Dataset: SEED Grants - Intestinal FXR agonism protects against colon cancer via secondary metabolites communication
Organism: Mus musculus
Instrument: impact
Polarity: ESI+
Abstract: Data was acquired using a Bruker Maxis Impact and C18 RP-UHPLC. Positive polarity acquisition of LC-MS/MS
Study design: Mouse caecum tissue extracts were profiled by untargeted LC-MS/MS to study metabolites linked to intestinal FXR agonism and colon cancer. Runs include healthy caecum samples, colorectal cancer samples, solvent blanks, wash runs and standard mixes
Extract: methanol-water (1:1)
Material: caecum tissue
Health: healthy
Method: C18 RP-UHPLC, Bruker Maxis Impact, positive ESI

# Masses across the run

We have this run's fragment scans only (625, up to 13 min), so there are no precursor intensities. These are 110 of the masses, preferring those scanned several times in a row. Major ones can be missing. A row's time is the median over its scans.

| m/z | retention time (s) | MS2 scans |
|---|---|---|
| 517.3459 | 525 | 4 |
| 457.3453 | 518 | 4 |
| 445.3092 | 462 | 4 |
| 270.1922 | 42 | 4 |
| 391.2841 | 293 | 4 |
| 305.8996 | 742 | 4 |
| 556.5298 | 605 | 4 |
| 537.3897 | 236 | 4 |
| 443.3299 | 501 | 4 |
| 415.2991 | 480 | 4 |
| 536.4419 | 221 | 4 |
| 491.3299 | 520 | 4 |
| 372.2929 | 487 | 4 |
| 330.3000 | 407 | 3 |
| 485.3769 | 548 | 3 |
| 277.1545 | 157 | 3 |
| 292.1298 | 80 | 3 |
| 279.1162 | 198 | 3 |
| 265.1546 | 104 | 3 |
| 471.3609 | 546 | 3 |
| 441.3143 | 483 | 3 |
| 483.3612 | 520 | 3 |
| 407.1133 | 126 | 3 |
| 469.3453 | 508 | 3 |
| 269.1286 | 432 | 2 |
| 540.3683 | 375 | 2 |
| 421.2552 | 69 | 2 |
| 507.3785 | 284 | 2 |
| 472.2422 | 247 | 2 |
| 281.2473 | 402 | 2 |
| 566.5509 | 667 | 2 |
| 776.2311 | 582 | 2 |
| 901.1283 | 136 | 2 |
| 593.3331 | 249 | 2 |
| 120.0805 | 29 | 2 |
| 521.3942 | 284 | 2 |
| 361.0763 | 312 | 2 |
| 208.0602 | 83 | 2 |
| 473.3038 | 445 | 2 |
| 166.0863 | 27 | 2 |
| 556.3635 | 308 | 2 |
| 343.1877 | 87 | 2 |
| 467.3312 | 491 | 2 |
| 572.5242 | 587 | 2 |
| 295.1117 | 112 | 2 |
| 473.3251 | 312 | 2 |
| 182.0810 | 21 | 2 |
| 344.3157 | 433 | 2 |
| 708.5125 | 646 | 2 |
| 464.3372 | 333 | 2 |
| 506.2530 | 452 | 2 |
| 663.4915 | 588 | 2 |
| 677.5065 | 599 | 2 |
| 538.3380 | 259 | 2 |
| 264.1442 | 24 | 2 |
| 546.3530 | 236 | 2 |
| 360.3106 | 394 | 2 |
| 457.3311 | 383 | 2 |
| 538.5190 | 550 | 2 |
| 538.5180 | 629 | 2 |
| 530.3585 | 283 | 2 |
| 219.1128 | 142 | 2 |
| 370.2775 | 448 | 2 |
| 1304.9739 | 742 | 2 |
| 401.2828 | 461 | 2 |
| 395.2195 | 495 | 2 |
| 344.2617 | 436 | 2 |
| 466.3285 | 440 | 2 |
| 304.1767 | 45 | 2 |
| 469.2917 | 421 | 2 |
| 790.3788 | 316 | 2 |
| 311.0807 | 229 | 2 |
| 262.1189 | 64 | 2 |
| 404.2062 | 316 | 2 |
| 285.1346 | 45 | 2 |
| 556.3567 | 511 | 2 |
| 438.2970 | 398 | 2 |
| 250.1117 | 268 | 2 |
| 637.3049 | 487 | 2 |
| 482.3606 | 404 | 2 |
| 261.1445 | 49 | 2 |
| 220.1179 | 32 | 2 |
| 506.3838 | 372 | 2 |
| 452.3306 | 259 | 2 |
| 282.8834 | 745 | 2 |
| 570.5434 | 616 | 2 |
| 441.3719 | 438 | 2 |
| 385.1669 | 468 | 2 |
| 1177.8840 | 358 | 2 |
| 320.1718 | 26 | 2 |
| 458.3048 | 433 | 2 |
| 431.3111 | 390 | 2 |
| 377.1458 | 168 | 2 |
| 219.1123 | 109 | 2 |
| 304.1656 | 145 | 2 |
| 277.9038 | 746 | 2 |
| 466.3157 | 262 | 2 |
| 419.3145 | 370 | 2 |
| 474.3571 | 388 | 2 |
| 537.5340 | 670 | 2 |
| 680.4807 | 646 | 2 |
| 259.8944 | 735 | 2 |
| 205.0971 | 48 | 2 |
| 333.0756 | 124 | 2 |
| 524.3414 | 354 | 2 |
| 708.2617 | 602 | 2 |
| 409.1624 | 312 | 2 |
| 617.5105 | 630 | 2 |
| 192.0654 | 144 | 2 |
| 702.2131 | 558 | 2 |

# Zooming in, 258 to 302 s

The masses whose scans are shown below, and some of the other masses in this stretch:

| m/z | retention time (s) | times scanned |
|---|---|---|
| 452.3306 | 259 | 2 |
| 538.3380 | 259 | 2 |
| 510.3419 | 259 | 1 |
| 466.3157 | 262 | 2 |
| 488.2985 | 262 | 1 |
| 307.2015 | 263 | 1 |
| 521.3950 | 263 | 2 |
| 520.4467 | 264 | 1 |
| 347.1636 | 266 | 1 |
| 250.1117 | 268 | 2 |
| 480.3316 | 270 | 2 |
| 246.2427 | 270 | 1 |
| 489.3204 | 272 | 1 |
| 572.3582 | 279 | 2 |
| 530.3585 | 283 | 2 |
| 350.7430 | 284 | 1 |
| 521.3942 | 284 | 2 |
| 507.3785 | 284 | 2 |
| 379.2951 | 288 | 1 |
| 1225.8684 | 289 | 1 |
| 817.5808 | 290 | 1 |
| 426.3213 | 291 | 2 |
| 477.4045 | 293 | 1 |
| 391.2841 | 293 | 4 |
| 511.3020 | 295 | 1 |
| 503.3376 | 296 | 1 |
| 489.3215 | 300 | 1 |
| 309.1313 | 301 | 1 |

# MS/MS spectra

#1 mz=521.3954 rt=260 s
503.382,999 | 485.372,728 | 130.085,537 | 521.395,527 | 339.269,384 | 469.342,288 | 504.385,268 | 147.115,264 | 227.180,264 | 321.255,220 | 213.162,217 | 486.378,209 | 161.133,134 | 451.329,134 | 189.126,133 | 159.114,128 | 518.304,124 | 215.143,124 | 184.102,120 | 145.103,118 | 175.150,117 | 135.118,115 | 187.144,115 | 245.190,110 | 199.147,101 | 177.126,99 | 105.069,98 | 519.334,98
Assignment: C30H53N2O5+; most likely C30H52N2O5 as [M+H]+. No structure assigned. Estimated probability 0.77.
Fragment ions: m/z 105.069 C8H9+; m/z 130.085 C6H12NO2+; m/z 159.114 C7H15N2O2+; m/z 161.133 C12H17+; m/z 177.126 C12H17O+; m/z 187.144 C9H19N2O2+; m/z 189.126 C13H17O+; m/z 215.143 C15H19O+; m/z 227.180 C17H23+; m/z 245.190 C17H25O+; m/z 451.329 C26H45NO5+•; m/z 469.342 C29H45N2O3+; m/z 485.372 C30H49N2O3+; m/z 503.382 C30H51N2O4+; m/z 521.395 C30H53N2O5+ (precursor)
Possible structures for C30H52N2O5 [M+H]+ (probability): Lys-CDCA, CC(CCC(=O)NC(CCCCN)C(=O)O)C1CCC2C3C(O)CC4CC(O)CCC4(C)C3CCC12C, p=0.11; CC(CCC(=O)NCCCCC(N)C(=O)O)C1CCC2C3C(O)CC4CC(O)CCC4(C)C3CCC12C (in silico), p=0.04; CC(CCC(=O)NCCCCC(N)C(=O)O)C1CCC2C3CC(O)C4CC(O)CCC4(C)C3CCC12C (in silico), p=0.03; not listed, p=0.82

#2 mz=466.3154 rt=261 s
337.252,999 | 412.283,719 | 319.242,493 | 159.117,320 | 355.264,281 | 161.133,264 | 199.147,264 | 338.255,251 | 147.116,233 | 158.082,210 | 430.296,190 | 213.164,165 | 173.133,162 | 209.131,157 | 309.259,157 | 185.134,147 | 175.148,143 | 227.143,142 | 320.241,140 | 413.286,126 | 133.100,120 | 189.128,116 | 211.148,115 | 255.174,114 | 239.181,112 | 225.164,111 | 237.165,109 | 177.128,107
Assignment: [M+H]+ of C26H43NO6; best candidate, uncertain: glycocholic acid, CC(CCC(=O)NCC(=O)O)C1CCC2C3C(O)CC4CC(O)CCC4(C)C3CC(O)C12C. Estimated probability 0.66. Class: Steroids and steroid derivatives.
Fragment ions: m/z 147.116 C11H15+; m/z 158.082 C7H12NO3+; m/z 159.117 C12H15+; m/z 161.133 C12H17+; m/z 173.133 C13H17+; m/z 175.148 C13H19+; m/z 199.147 C15H19+; m/z 211.148 C16H19+; m/z 225.164 C17H21+; m/z 227.143 C16H19O+; m/z 255.174 C18H23O+; m/z 319.242 C24H31+; m/z 337.252 C24H33O+; m/z 355.264 C24H35O2+; m/z 412.283 C26H38NO3+; m/z 430.296 C26H40NO4+
Possible structures for C26H43NO6 [M+H]+ (probability): glycocholic acid, CC(CCC(=O)NCC(=O)O)C1CCC2C3C(O)CC4CC(O)CCC4(C)C3CC(O)C12C, p=0.66; not listed, p=0.34

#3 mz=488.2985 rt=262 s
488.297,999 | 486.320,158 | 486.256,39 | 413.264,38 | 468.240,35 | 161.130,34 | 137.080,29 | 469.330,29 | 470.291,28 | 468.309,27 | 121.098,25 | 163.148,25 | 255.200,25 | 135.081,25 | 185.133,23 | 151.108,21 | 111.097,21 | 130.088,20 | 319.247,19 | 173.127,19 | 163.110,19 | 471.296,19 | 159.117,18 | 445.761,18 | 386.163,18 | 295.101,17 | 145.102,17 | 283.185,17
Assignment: Appears at about the same time as scan 2, and together they fit one molecule, C26H43NO6, as [M+H]+ there and [M+Na]+ here. That would make the ion C26H43NNaO6+.

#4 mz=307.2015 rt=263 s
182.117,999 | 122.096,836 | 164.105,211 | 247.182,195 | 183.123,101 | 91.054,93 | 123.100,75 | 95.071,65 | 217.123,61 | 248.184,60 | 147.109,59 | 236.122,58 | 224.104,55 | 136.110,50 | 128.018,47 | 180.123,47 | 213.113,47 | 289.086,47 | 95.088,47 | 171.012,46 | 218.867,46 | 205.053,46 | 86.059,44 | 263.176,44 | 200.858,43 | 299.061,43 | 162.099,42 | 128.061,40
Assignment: Tentative composition C17H27N2O3+. A better scan would help confirm this. Estimated probability 0.78.
Fragment ions: m/z 86.059 C4H8NO+; m/z 91.054 C7H7+; m/z 122.096 C8H12N+; m/z 182.117 C10H16NO2+; m/z 217.123 C14H17O2+; m/z 263.176 C15H23N2O2+

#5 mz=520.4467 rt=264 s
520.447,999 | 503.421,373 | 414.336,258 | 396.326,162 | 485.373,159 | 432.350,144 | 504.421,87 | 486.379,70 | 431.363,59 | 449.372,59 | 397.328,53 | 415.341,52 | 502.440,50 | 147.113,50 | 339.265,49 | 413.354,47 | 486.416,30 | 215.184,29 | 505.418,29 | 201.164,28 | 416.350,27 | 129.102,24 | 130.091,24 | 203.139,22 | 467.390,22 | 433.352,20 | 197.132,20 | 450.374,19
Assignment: C31H58N3O3+; most likely C31H57N3O3 as [M+H]+. No structure assigned.

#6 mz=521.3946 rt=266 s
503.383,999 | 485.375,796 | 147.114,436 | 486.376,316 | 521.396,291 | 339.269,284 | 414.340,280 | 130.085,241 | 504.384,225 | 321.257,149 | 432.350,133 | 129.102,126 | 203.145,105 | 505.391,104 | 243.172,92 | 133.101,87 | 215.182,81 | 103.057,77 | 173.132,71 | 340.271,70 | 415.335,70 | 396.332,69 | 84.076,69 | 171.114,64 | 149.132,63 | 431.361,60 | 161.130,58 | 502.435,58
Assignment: Composition C30H53N2O5+; not identified further. A better scan would help confirm this.

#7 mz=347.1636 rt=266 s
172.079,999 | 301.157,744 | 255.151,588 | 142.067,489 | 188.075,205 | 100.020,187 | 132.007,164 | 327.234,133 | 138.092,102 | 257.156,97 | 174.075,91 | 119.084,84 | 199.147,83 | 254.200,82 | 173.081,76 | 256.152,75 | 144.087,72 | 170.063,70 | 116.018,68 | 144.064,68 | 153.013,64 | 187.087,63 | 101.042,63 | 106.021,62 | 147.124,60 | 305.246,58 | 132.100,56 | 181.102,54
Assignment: Small ions: 147.124 C5H15N4O+. Candidate ion formulas, none certain: C15H27N2O5S+, score 0.22. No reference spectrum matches.

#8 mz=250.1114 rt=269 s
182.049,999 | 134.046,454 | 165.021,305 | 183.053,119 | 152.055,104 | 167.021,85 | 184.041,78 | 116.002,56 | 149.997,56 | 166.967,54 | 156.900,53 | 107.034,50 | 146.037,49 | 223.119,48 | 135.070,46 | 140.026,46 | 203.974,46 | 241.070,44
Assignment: C11H16N5S+; most likely C11H15N5S as [M+H]+. No structure assigned. A better scan would help confirm this. Estimated probability 0.86.
Fragment ions: m/z 107.034 C4H3N4+; m/z 134.046 C5H4N5+; m/z 182.049 C6H8N5S+
Possible structures for C11H15N5S [M+H]+ (probability): N-(3-methylbut-2-enyl)-2-methylsulfanyl-7H-purin-6-amine, CSc1nc(NCC=C(C)C)c2[nH]cnc2n1, p=0.13; not listed, p=0.87

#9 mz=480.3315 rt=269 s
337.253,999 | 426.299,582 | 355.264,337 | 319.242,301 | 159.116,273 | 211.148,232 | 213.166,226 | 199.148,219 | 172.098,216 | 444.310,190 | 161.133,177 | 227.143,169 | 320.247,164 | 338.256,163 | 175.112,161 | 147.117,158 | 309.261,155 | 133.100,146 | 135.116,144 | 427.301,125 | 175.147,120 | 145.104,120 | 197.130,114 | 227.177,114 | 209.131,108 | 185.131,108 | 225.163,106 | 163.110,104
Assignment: [M+H]+ of C27H45NO6: Ala-CA, CC(NC(=O)CCC(C)C1CCC2C3C(O)CC4CC(O)CCC4(C)C3CC(O)C12C)C(=O)O, or an isomer much like it. Estimated probability 0.90.
Fragment ions: m/z 133.100 C10H13+; m/z 135.116 C10H15+; m/z 147.117 C11H15+; m/z 159.116 C12H15+; m/z 161.133 C12H17+; m/z 163.110 C11H15O+; m/z 175.112 C12H15O+; m/z 199.148 C15H19+; m/z 209.131 C16H17+; m/z 211.148 C16H19+; m/z 225.163 C17H21+; m/z 227.143 C16H19O+; m/z 319.242 C24H31+; m/z 337.253 C24H33O+; m/z 355.264 C24H35O2+; m/z 426.299 C27H40NO3+; m/z 444.310 C27H42NO4+
Possible structures for C27H45NO6 [M+H]+ (probability): Ala-CA, CC(NC(=O)CCC(C)C1CCC2C3C(O)CC4CC(O)CCC4(C)C3CC(O)C12C)C(=O)O, p=0.21; CC(CCC(=O)NCCC(=O)O)C1CCC2C3C(O)CC4CC(O)CCC4(C)C3CC(O)C12C, p=0.09; Cholylsarcosine, CC(CCC(=O)N(C)CC(=O)O)C1CCC2C3C(O)CC4CC(O)CCC4(C)C3CC(O)C12C, p=0.04; not listed, p=0.66

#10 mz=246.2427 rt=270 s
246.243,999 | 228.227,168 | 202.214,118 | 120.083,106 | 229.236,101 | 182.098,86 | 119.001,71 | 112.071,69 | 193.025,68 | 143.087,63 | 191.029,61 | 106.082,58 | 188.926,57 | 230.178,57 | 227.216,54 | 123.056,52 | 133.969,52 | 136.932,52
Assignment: Tentative composition C14H32NO2+.

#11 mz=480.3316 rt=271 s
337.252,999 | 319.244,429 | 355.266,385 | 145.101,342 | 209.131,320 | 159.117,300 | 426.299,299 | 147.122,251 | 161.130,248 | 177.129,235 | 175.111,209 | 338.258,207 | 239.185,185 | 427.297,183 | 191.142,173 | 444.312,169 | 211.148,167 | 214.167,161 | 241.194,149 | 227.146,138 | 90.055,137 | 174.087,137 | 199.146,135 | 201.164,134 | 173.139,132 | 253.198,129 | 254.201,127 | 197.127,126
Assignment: Composition C27H46NO6+; not identified further.

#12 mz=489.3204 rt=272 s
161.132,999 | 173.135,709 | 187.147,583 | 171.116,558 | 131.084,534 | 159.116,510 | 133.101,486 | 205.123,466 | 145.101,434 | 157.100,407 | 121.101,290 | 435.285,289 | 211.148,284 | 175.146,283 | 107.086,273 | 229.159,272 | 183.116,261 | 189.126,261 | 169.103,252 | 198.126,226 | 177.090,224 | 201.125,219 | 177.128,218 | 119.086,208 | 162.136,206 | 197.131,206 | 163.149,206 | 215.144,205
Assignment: Composition C29H45O6+; not identified further. Estimated probability 1.00.
Fragment ions: m/z 107.086 C8H11+; m/z 119.086 C9H11+; m/z 121.101 C9H13+; m/z 131.084 C10H11+; m/z 133.101 C10H13+; m/z 145.101 C11H13+; m/z 159.116 C12H15+; m/z 161.132 C12H17+; m/z 171.116 C13H15+; m/z 177.090 C11H13O2+; m/z 183.116 C14H15+; m/z 189.126 C13H17O+; m/z 211.148 C16H19+; m/z 229.159 C16H21O+
Possible structures for C29H44O6 [M+H]+ (probability): CC1(C)CCC2(C(=O)O)CCC3=C(CCC4C3(C)CCC3C4(C)CC(O)C(O)C3(C)C(=O)O)C2C1, p=0.15; not listed, p=0.85

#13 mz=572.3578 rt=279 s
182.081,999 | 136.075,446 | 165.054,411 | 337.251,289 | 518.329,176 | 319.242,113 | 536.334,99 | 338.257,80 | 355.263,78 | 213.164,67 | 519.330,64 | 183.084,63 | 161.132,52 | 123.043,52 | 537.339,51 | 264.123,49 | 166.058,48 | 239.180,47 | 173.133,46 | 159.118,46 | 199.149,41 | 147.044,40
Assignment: C33H50NO7+; most likely C33H49NO7 as [M+H]+. No structure assigned. Estimated probability 0.97.
Fragment ions: m/z 123.043 C7H7O2+; m/z 136.075 C8H10NO+; m/z 147.044 C9H7O2+; m/z 161.132 C12H17+; m/z 165.054 C9H9O3+; m/z 173.133 C13H17+; m/z 182.081 C9H12NO3+; m/z 199.149 C15H19+; m/z 213.164 C16H21+; m/z 264.123 C14H18NO4+; m/z 319.242 C24H31+; m/z 337.251 C24H33O+; m/z 355.263 C24H35O2+

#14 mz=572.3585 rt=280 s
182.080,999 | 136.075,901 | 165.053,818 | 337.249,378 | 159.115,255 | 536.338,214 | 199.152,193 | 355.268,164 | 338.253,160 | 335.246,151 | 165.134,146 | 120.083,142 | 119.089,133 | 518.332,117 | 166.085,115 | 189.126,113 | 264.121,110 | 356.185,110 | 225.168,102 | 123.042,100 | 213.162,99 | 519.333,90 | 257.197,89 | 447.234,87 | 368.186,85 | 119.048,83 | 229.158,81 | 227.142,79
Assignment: Likely Tyr-CA, CC(CCC(=O)NC(Cc1ccc(O)cc1)C(=O)O)C1CCC2C3C(O)CC4CC(O)CCC4(C)C3CC(O)C12C or a close isomer (C33H49NO7, [M+H]+).

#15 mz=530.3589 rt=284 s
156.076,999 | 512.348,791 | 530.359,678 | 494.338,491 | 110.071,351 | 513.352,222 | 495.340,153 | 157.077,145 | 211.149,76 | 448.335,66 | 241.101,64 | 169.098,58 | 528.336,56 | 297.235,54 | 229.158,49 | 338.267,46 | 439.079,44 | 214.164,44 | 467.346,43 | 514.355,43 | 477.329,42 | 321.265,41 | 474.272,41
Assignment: Likely His-DCA, CC(CCC(=O)NC(Cc1cnc[nH]1)C(=O)O)C1CCC2C3CCC4CC(O)CCC4(C)C3CC(O)C12C or a close isomer (C30H47N3O5, [M+H]+). Estimated probability 0.73. Class: Steroids and steroid derivatives.
Fragment ions: m/z 110.071 C5H8N3+; m/z 156.076 C6H10N3O2+; m/z 211.149 C16H19+; m/z 229.158 C16H21O+; m/z 241.101 C19H13+; m/z 494.338 C30H44N3O3+; m/z 512.348 C30H46N3O4+; m/z 530.359 C30H48N3O5+ (precursor)

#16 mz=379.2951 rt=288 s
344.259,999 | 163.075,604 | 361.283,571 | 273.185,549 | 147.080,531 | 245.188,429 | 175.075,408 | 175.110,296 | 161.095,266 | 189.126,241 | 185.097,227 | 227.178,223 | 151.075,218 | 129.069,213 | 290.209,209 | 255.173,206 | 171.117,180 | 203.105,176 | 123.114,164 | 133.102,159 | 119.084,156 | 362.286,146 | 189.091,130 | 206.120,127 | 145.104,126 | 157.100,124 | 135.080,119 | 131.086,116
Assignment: Tentative composition C22H39N2O3+.

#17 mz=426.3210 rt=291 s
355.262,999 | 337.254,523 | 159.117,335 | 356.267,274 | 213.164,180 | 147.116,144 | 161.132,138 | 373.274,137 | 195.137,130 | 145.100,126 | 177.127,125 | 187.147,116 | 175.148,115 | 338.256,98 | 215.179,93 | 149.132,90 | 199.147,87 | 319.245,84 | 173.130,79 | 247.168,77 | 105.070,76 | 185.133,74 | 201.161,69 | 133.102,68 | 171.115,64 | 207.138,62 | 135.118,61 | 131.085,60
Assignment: Likely Muricholic acid, CC(CCC(=O)O)C1CCC2C3C(O)C(O)C4CC(O)CCC4(C)C3CCC12C (C24H40O5, [M+NH4]+). Estimated probability 0.71.
Fragment ions: m/z 105.070 C8H9+; m/z 131.085 C10H11+; m/z 133.102 C10H13+; m/z 145.100 C11H13+; m/z 147.116 C11H15+; m/z 149.132 C11H17+; m/z 159.117 C12H15+; m/z 161.132 C12H17+; m/z 175.148 C13H19+; m/z 177.127 C12H17O+; m/z 187.147 C14H19+; m/z 195.137 C12H19O2+; m/z 199.147 C15H19+; m/z 207.138 C13H19O2+; m/z 213.164 C16H21+; m/z 215.179 C16H23+; m/z 355.262 C24H35O2+; m/z 373.274 C24H37O3+
Possible structures for C24H40O5 [M+NH4]+ (probability): Muricholic acid, CC(CCC(=O)O)C1CCC2C3C(O)C(O)C4CC(O)CCC4(C)C3CCC12C, p=0.71; CC(CCC(=O)O)C1CCC2C3C(O)CC4CC(O)CCC4(C)C3C(O)CC12C, p=0.05; not listed, p=0.24

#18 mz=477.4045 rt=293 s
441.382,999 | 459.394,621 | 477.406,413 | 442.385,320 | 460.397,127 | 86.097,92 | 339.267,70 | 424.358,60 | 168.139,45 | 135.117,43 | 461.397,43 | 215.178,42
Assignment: C29H53N2O3+; most likely C29H52N2O3 as [M+H]+. No structure assigned. Estimated probability 0.96. Class: Steroids and steroid derivatives.
Fragment ions: m/z 86.097 C5H12N+; m/z 135.117 C10H15+; m/z 168.139 C10H18NO+; m/z 215.178 C16H23+; m/z 424.358 C29H46NO+; m/z 441.382 C29H49N2O+; m/z 459.394 C29H51N2O2+; m/z 477.406 C29H53N2O3+ (precursor)
Possible structures for C29H52N2O3 [M+H]+ (probability): CC(CCC(=O)NCCCCCN)C1CCC2C3CCC4CC(O)CCC4(C)C3CC(O)C12C (in silico), p=0.11; not listed, p=0.89

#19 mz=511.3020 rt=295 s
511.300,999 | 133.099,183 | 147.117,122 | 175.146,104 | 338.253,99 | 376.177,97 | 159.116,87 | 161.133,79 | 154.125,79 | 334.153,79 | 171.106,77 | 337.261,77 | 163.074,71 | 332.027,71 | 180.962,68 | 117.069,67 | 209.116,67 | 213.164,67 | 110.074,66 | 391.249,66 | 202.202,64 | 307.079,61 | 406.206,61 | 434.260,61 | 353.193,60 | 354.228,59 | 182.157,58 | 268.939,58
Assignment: Tentative composition C29H44NaO6+. A better scan would help confirm this.

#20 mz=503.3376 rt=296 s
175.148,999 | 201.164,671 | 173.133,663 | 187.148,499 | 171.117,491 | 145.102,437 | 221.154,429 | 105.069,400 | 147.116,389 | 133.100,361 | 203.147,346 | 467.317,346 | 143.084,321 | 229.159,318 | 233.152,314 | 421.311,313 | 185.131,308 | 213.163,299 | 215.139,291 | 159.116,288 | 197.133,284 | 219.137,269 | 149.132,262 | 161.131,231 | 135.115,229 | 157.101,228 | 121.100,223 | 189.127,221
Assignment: [M+H]+ of C30H46O6; a weak lead is ilexgeninA, CC1CCC2(C(=O)O)CCC3(C)C(=CCC4C5(C)CCC(O)C(C)(C(=O)O)C5CCC43C)C2C1(C)O or something close to it. Estimated probability 0.52. Class: Prenol lipids.
Fragment ions: m/z 105.069 C8H9+; m/z 121.100 C9H13+; m/z 133.100 C10H13+; m/z 145.102 C11H13+; m/z 147.116 C11H15+; m/z 149.132 C11H17+; m/z 157.101 C12H13+; m/z 159.116 C12H15+; m/z 171.117 C13H15+; m/z 173.133 C13H17+; m/z 175.148 C13H19+; m/z 187.148 C14H19+; m/z 189.127 C13H17O+; m/z 197.133 C15H17+; m/z 201.164 C15H21+; m/z 213.163 C16H21+; m/z 219.137 C14H19O2+; m/z 221.154 C14H21O2+; m/z 229.159 C16H21O+

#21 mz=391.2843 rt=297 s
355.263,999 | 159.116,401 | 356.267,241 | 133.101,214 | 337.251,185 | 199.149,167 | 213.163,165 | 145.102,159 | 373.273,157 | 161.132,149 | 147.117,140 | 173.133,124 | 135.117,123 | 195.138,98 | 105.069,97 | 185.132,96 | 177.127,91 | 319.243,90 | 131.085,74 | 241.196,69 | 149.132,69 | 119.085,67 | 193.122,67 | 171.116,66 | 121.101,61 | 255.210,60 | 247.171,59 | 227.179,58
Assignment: Appears at about the same time as scan 17, and together they fit one molecule, C24H40O5, as [M+NH4]+ there and [M+H-H2O]+ here. Going by this scan only: Likely cholic acid, CC(CCC(=O)O)C1CCC2C3C(O)CC4CC(O)CCC4(C)C3CC(O)C12C or a close isomer (C24H40O5, [M+H-H2O]+). Estimated probability 0.74.
Fragment ions: m/z 105.069 C8H9+; m/z 119.085 C9H11+; m/z 121.101 C9H13+; m/z 131.085 C10H11+; m/z 133.101 C10H13+; m/z 135.117 C10H15+; m/z 145.102 C11H13+; m/z 147.117 C11H15+; m/z 149.132 C11H17+; m/z 159.116 C12H15+; m/z 161.132 C12H17+; m/z 171.116 C13H15+; m/z 173.133 C13H17+; m/z 177.127 C12H17O+; m/z 185.132 C14H17+; m/z 193.122 C12H17O2+; m/z 195.138 C12H19O2+; m/z 199.149 C15H19+; m/z 213.163 C16H21+; m/z 227.179 C17H23+; m/z 255.210 C19H27+; m/z 319.243 C24H31+; m/z 337.251 C24H33O+; m/z 355.263 C24H35O2+; m/z 373.273 C24H37O3+
Possible structures (probability): cholic acid, CC(CCC(=O)O)C1CCC2C3C(O)CC4CC(O)CCC4(C)C3CC(O)C12C as [M+H-H2O]+, p=0.35; CC(CCC(=O)O)C1CCC2C3CCC4CC(O)CCC4(C)C34OC4CC12C as [M+H]+, p=0.04; 3beta-Hydroxy-11-oxo-5beta-cholan-24-oic Acid, CC(CCC(=O)O)C1CCC2C3CCC4CC(O)CCC4(C)C3C(=O)CC12C as [M+H]+, p=0.04; CC(CCC(=O)O)C1CCC2C3C(O)CC4CC(O)CCC4(C)C3C(O)CC12C as [M+H-H2O]+, p=0.04; 3alpha,12alpha,15alpha-Trihydroxy-5beta-cholan-24-oic Acid, CC(CCC(=O)O)C1CC(O)C2C3CCC4CC(O)CCC4(C)C3CC(O)C12C as [M+H-H2O]+, p=0.04; not listed, p=0.49

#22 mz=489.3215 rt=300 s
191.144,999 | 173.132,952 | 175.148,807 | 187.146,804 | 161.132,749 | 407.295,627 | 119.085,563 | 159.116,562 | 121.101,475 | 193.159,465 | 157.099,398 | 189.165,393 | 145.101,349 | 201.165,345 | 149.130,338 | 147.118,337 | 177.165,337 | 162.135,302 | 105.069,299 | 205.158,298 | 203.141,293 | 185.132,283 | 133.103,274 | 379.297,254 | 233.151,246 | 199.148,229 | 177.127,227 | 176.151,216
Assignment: C29H45O6+; most likely C29H44O6 as [M+H]+. No structure assigned.

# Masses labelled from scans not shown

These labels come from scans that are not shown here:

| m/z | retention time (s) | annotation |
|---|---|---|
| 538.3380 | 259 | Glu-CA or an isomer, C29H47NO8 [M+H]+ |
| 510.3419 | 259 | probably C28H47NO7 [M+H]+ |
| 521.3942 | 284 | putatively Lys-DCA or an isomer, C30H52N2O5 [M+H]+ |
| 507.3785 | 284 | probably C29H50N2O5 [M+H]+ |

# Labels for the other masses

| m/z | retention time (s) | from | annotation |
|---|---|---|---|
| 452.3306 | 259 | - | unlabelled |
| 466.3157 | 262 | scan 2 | tentatively glycocholic acid, C26H43NO6 [M+H]+ |
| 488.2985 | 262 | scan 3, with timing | probably [M+Na]+ of the molecule that gives 466.3157 (tentatively glycocholic acid) |
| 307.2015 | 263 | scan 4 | tentatively C17H27N2O3+ |
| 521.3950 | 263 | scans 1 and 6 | probably C30H52N2O5 [M+H]+ |
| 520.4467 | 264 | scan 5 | probably C31H57N3O3 [M+H]+ |
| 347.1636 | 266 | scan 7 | unlabelled |
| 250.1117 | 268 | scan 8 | probably C11H15N5S [M+H]+ |
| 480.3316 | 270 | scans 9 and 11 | Ala-CA or an isomer, C27H45NO6 [M+H]+ |
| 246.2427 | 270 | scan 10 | tentatively C14H32NO2+ |
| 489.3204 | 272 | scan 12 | C29H45O6+ |
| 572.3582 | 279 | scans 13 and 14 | likely Tyr-CA or an isomer, C33H49NO7 [M+H]+ |
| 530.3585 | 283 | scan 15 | likely His-DCA or an isomer, C30H47N3O5 [M+H]+ |
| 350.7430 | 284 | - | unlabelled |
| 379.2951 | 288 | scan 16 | tentatively C22H39N2O3+ |
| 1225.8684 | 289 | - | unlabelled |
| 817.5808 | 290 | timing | probably [2M+H]+ of the molecule that gives 426.3213 (likely Muricholic acid) |
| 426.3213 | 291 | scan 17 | likely Muricholic acid, C24H40O5 [M+NH4]+ |
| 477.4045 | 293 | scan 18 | probably C29H52N2O3 [M+H]+ |
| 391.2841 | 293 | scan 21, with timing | likely cholic acid or an isomer, C24H40O5 [M+H-H2O]+, though it may just be [M+H-H2O]+ of the molecule that gives 426.3213 (likely Muricholic acid) |
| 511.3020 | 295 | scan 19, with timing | probably [M+Na]+ of the molecule that gives 489.3215 (C29H44O6) |
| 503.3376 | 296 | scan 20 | tentatively ilexgeninA or an isomer, C30H46O6 [M+H]+ |
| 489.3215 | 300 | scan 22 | probably C29H44O6 [M+H]+ |
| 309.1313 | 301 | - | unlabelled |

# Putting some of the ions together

- At 262 s, 2 masses probably come from one molecule, tentatively glycocholic acid (C26H43NO6): 466.3157 [M+H]+ and 488.2985 [M+Na]+.
- At 291 s, 2 masses probably come from one molecule, likely Muricholic acid (C24H40O5): 426.3213 [M+NH4]+ and 817.5808 [2M+H]+.
- At 300 s, 2 masses probably come from one molecule, C29H44O6: 489.3215 [M+H]+ and 511.3020 [M+Na]+.